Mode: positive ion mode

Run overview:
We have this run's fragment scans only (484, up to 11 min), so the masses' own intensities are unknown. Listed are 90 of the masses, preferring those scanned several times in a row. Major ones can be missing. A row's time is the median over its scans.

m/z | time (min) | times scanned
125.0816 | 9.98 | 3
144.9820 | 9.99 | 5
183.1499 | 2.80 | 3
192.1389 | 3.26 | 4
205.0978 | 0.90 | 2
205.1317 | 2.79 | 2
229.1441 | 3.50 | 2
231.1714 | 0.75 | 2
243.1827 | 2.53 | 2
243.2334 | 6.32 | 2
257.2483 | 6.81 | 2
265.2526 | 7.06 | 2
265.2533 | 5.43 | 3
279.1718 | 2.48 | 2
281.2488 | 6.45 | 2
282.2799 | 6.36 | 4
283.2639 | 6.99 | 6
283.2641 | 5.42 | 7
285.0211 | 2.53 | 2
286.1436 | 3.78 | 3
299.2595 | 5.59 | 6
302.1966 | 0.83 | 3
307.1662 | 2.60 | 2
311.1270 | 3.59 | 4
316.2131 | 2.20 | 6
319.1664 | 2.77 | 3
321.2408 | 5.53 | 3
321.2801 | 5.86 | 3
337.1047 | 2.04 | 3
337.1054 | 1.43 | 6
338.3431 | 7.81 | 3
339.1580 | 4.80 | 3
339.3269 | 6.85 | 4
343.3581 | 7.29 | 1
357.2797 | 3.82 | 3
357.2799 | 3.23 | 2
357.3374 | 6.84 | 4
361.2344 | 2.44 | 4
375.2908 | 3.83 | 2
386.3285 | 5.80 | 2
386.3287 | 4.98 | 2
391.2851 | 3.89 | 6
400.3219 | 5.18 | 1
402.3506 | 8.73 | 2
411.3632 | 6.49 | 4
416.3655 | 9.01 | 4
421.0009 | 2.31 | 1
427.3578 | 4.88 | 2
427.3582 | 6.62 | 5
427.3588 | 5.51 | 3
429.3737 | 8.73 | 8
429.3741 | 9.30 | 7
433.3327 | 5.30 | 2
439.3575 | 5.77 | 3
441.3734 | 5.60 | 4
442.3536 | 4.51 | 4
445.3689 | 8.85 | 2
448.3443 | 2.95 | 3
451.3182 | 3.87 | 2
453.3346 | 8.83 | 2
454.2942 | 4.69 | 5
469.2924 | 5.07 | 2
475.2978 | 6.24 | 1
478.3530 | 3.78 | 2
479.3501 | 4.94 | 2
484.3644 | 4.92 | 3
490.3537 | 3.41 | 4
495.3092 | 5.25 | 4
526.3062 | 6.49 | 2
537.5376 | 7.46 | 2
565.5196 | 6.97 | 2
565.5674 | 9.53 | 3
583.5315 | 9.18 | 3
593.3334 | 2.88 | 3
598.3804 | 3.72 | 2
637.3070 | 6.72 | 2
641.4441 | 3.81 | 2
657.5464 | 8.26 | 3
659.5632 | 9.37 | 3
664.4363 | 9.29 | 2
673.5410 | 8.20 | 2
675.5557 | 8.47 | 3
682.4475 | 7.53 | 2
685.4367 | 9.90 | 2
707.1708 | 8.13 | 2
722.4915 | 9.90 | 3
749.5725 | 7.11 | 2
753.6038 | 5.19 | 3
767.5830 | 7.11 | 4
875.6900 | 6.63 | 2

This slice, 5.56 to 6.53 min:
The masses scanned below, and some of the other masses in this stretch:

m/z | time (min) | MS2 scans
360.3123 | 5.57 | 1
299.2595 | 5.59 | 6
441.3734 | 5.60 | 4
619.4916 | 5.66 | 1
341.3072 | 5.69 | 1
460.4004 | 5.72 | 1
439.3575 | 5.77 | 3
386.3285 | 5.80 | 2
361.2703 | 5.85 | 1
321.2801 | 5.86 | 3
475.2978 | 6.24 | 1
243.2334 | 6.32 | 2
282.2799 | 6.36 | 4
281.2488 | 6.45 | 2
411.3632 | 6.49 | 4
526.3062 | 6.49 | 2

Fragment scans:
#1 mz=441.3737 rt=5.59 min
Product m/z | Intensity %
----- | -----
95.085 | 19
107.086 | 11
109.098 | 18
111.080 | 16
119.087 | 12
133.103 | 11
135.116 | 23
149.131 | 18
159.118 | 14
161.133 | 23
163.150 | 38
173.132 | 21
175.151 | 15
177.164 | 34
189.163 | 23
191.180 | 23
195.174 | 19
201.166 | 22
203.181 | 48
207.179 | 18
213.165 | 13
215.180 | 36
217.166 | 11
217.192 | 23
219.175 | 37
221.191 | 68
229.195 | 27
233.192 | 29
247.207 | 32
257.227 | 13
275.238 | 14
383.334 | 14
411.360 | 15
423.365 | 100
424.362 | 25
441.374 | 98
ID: Composition C30H49O2+; not identified further.

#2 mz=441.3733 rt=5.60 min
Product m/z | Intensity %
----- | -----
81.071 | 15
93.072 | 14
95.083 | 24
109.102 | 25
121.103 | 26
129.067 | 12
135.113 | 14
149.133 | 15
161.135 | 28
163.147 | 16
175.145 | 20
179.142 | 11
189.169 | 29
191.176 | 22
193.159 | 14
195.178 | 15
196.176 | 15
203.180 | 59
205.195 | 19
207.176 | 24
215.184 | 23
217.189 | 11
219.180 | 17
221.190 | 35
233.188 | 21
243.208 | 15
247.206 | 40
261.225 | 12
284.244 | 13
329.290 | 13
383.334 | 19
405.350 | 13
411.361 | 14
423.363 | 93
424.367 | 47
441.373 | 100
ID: Composition C30H49O2+; not identified further. Estimated probability 1.00.
Peaks:
- 81.071 C6H9+
- 109.102 C8H13+
- 149.133 C11H17+
- 163.147 C12H19+
- 179.142 C12H19O+
- 193.159 C13H21O+
- 203.180 C15H23+
- 205.195 C15H25+
- 221.190 C15H25O+
- 233.188 C16H25O+
- 247.206 C17H27O+
- 405.350 C30H45+ loss of 2 H2O
- 411.361 C29H47O+ loss of CH2O
- 423.363 C30H47O+ loss of H2O
- 424.367 C30H48O+•
- 441.373 C30H49O2+ precursor

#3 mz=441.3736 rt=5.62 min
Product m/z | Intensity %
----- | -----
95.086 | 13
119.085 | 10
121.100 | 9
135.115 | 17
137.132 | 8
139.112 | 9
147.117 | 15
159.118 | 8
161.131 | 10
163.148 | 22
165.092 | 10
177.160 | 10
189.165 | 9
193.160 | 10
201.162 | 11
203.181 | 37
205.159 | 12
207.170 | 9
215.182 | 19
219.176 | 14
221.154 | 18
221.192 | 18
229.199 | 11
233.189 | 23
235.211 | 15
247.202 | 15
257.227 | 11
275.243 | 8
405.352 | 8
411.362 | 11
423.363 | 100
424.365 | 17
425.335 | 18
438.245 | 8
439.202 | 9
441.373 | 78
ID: Composition C30H49O2+; not identified further. Estimated probability 1.00. Likely class: Prenol lipids.
Peaks:
- 95.086 C7H11+
- 119.085 C9H11+
- 121.100 C9H13+
- 137.132 C10H17+
- 139.112 C9H15O+
- 147.117 C11H15+
- 161.131 C12H17+
- 163.148 C12H19+
- 193.160 C13H21O+
- 201.162 C15H21+
- 203.181 C15H23+
- 205.159 C14H21O+
- 221.154 C14H21O2+
- 233.189 C16H25O+
- 257.227 C19H29+
- 405.352 C30H45+ loss of 2 H2O
- 411.362 C29H47O+ loss of CH2O
- 423.363 C30H47O+ loss of H2O
- 441.373 C30H49O2+ precursor

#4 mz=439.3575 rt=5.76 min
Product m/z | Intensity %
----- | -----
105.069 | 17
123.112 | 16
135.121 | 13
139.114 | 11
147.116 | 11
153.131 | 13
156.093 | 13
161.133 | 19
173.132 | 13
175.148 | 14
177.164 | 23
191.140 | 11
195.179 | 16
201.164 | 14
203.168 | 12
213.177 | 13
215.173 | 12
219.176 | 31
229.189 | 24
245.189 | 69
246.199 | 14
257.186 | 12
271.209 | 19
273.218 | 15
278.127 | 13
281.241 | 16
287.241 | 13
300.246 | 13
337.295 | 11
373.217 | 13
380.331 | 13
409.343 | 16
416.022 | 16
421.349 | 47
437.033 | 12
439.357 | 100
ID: Composition C30H47O2+; not identified further.

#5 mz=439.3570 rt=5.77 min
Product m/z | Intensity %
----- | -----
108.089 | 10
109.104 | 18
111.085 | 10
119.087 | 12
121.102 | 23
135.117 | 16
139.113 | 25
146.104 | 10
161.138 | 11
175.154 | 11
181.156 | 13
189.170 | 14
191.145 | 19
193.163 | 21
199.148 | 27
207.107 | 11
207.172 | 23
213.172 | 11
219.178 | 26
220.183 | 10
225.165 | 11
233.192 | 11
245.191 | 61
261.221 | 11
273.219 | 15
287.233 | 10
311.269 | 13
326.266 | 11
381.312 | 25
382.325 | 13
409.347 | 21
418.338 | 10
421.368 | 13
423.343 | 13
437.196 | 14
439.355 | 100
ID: Composition C30H47O2+; not identified further.

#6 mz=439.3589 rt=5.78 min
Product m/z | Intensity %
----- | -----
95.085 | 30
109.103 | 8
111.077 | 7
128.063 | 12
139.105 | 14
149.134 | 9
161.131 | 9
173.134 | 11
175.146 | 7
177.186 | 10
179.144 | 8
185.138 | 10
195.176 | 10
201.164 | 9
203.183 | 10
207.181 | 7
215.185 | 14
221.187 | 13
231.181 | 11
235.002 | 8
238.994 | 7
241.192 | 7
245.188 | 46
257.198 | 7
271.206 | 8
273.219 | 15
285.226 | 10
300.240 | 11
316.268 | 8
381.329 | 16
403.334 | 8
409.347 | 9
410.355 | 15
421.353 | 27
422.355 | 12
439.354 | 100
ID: Ion formula probably C30H47O2+.

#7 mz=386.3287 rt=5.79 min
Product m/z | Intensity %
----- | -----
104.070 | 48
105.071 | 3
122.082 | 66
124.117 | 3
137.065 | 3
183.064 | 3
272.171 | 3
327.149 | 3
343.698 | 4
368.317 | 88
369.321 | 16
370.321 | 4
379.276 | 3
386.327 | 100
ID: Composition C22H44NO4+; not identified further. Estimated probability 1.00. Likely class: Fatty Acyls.
Peaks:
- 104.070 C4H10NO2+
- 122.082 C4H12NO3+
- 368.317 C22H42NO3+ loss of H2O
- 386.327 C22H44NO4+ precursor

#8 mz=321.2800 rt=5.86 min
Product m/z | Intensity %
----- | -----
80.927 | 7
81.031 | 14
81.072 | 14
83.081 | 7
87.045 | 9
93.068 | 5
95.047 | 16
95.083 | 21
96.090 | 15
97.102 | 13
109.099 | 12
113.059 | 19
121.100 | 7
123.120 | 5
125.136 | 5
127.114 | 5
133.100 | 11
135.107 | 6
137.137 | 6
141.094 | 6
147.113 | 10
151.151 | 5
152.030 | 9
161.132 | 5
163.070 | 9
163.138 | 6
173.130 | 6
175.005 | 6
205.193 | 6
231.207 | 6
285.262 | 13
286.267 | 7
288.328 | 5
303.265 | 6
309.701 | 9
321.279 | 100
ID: Ion formula probably C21H37O2+.

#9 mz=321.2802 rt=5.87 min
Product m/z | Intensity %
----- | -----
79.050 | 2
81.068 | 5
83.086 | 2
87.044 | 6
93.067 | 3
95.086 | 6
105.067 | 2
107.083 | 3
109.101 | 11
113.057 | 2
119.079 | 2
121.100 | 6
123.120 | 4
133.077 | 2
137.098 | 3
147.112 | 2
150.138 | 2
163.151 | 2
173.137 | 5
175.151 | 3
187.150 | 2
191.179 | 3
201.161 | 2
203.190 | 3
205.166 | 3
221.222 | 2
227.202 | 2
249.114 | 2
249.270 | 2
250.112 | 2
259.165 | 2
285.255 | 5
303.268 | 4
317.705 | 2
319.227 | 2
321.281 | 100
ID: Composition C21H37O2+; not identified further.

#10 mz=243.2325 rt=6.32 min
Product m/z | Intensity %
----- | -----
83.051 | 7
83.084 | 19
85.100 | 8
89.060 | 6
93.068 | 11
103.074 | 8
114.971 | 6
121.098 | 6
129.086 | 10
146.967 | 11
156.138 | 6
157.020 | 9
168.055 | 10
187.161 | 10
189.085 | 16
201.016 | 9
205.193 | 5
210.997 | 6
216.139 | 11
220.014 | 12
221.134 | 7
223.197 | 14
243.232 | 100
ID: Ion C15H31O2+, likely [M+H]+ of C15H30O2; structure open.

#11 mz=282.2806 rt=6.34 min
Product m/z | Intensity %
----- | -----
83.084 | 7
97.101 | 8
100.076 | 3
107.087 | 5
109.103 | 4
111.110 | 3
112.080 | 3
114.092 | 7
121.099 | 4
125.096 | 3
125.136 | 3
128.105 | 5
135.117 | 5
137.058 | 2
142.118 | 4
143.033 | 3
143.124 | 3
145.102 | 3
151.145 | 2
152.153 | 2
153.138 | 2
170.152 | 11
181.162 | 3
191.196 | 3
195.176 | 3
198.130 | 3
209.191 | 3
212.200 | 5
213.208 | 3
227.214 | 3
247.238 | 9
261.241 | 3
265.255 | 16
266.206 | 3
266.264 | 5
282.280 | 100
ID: Composition C18H36NO+; not identified further. This scan alone may not settle the call.

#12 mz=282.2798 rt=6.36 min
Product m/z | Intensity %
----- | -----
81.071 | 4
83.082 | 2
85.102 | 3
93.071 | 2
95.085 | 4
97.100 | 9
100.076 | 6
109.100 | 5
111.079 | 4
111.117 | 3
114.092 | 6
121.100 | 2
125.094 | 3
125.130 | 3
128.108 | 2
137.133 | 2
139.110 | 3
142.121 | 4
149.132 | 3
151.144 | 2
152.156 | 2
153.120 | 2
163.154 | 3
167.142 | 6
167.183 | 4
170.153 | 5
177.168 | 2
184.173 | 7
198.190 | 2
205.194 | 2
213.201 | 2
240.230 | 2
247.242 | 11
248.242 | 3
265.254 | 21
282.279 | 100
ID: Composition C18H36NO+; not identified further. This scan alone may not settle the call.

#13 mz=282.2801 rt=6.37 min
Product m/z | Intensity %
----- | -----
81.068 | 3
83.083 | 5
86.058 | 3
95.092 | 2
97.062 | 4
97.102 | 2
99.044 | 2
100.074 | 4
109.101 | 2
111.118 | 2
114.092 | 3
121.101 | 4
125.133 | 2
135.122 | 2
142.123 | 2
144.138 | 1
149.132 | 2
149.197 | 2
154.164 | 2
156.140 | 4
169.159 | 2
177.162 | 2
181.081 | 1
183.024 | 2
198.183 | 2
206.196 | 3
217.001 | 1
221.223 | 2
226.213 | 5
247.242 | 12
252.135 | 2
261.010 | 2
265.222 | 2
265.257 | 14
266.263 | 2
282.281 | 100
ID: Neutral losses: H2O + NH3 to 247.242. Fragments with one fitting formula: 169.159 C11H21O+, 142.123 C8H16NO+, 114.092 C6H12NO+, 109.101 C8H13+, 97.102 C7H13+. No confident formula. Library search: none.

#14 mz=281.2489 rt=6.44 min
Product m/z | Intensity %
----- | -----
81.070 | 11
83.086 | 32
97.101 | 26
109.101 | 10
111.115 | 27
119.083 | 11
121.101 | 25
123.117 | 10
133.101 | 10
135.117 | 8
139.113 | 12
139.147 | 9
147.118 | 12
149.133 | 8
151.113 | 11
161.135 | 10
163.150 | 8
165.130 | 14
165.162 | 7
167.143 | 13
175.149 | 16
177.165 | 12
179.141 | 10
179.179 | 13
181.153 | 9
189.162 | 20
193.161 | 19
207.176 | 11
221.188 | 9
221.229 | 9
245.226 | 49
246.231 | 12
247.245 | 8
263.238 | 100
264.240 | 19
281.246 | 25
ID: Ion C18H33O2+, likely [M+H]+ of C18H32O2; structure open. Estimated probability 0.82. Likely class: Fatty Acyls.
Peaks:
- 81.070 C6H9+
- 83.086 C6H11+
- 97.101 C7H13+
- 109.101 C8H13+
- 121.101 C9H13+
- 123.117 C9H15+
- 133.101 C10H13+
- 135.117 C10H15+
- 139.113 C9H15O+
- 139.147 C10H19+
- 149.133 C11H17+
- 167.143 C11H19O+
- 177.165 C13H21+
- 179.179 C13H23+
- 221.188 C15H25O+ loss of C3H8O
- 245.226 C18H29+ loss of 2 H2O
- 263.238 C18H31O+ loss of H2O
- 281.246 C18H33O2+ precursor

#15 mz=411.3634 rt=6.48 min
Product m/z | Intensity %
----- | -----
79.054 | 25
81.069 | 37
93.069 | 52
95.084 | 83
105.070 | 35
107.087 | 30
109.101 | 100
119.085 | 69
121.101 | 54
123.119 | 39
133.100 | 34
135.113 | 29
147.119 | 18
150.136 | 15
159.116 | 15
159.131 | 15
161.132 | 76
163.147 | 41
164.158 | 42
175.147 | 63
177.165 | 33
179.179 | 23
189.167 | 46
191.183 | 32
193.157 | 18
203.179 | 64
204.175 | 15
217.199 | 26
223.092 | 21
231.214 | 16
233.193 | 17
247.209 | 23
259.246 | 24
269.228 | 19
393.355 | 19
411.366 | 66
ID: Formula candidates: C29H47O+ 0.91. If C29H47O+: assigned ions: 203.179 C15H23+, 179.179 C13H23+, 175.147 C13H19+, 161.132 C12H17+, 159.116 C12H15+, 133.100 C10H13+, 121.101 C9H13+, 119.085 C9H11+, 109.101 C8H13+, 105.070 C8H9+, 95.084 C7H11+, 93.069 C7H9+, 81.069 C6H9+, 79.054 C6H7+. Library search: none.

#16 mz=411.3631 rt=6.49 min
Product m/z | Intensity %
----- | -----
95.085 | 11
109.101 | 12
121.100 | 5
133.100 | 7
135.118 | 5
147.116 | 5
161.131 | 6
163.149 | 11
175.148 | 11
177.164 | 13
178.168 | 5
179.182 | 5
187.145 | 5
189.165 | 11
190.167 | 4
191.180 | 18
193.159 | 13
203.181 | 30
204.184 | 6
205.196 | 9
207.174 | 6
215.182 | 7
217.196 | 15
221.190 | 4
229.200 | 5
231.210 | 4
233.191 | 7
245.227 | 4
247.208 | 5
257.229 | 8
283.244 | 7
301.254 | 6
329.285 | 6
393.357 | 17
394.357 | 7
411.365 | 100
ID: Ion C29H47O+, likely [M+H]+ of C29H46O; structure open. Estimated probability 0.85. Likely class: Prenol lipids.
Candidates for C29H46O [M+H]+, with the chance of each:
- CC1(C)CCC2CCC3(C)C(=CCC4C5(C)CCC(=O)C(C)(C)C5CCC43C)C2C1: 0.29
- CC1CCC2(C)CCC3(C)C(=CCC4C5(C)CCC(=O)C(C)C5CCC43C)C2C1C: 0.03
- other: 0.68
Peaks:
- 95.085 C7H11+
- 109.101 C8H13+
- 121.100 C9H13+
- 135.118 C10H15+
- 147.116 C11H15+
- 163.149 C12H19+
- 175.148 C13H19+
- 177.164 C13H21+
- 191.180 C14H23+
- 193.159 C13H21O+
- 203.181 C15H23+
- 205.196 C15H25+
- 207.174 C14H23O+
- 217.196 C16H25+
- 221.190 C15H25O+
- 231.210 C17H27+
- 233.191 C16H25O+
- 245.227 C18H29+
- 301.254 C21H33O+
- 329.285 C23H37O+ loss of C6H10
- 394.357 C29H46+•
- 411.365 C29H47O+ precursor

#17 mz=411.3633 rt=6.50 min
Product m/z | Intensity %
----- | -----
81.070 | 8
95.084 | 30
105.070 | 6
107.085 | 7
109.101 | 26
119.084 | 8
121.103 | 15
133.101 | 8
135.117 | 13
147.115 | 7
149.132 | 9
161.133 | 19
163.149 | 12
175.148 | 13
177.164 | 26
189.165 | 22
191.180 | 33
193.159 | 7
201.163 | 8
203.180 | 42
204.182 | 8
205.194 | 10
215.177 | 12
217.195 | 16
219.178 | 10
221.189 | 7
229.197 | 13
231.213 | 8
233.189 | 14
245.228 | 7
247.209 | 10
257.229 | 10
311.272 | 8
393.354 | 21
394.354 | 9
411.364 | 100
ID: Ion C29H47O+, likely [M+H]+ of C29H46O; structure open. Estimated probability 0.85.
Candidates for C29H46O [M+H]+, with the chance of each:
- CC1(C)CCC2CCC3(C)C(=CCC4C5(C)CCC(=O)C(C)(C)C5CCC43C)C2C1: 0.29
- CC1CCC2(C)CCC3(C)C(=CCC4C5(C)CCC(=O)C(C)C5CCC43C)C2C1C: 0.03
- other: 0.68
Peaks:
- 81.070 C6H9+
- 105.070 C8H9+
- 107.085 C8H11+
- 109.101 C8H13+
- 133.101 C10H13+
- 135.117 C10H15+
- 149.132 C11H17+
- 161.133 C12H17+
- 175.148 C13H19+
- 177.164 C13H21+
- 189.165 C14H21+
- 191.180 C14H23+
- 193.159 C13H21O+
- 201.163 C15H21+
- 203.180 C15H23+
- 205.194 C15H25+
- 217.195 C16H25+
- 221.189 C15H25O+
- 233.189 C16H25O+
- 311.272 C23H35+
- 411.364 C29H47O+ precursor

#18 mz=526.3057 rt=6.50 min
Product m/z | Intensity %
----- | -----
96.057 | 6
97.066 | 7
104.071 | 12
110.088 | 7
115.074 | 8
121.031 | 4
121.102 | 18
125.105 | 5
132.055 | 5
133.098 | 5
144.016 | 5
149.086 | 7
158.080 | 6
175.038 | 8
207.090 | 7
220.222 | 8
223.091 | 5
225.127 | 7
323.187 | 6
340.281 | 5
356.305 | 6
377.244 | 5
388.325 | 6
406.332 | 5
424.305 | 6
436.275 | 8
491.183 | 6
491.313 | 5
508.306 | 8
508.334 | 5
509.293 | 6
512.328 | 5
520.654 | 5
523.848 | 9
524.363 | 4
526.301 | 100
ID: Fragments with one fitting formula: 121.102 C9H13+, 104.071 C4H10NO2+, 97.066 C6H9O+. No confident formula. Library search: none.

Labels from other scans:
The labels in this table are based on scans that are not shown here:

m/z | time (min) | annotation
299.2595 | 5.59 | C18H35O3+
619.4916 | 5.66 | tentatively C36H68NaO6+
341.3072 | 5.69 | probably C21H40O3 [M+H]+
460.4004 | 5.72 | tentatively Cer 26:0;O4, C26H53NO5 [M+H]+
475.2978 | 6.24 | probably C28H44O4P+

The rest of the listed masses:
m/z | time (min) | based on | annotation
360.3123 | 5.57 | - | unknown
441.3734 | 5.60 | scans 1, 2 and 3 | probably C30H49O2+
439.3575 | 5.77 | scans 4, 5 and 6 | probably C30H47O2+
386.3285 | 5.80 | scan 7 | C22H44NO4+
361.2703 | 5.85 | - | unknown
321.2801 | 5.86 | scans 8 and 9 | tentatively C21H37O2+
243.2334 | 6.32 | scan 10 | probably C15H30O2 [M+H]+
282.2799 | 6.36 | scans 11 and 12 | probably C18H36NO+
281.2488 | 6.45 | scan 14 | probably C18H32O2 [M+H]+
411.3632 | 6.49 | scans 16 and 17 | probably C29H46O [M+H]+
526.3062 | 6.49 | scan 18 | unknown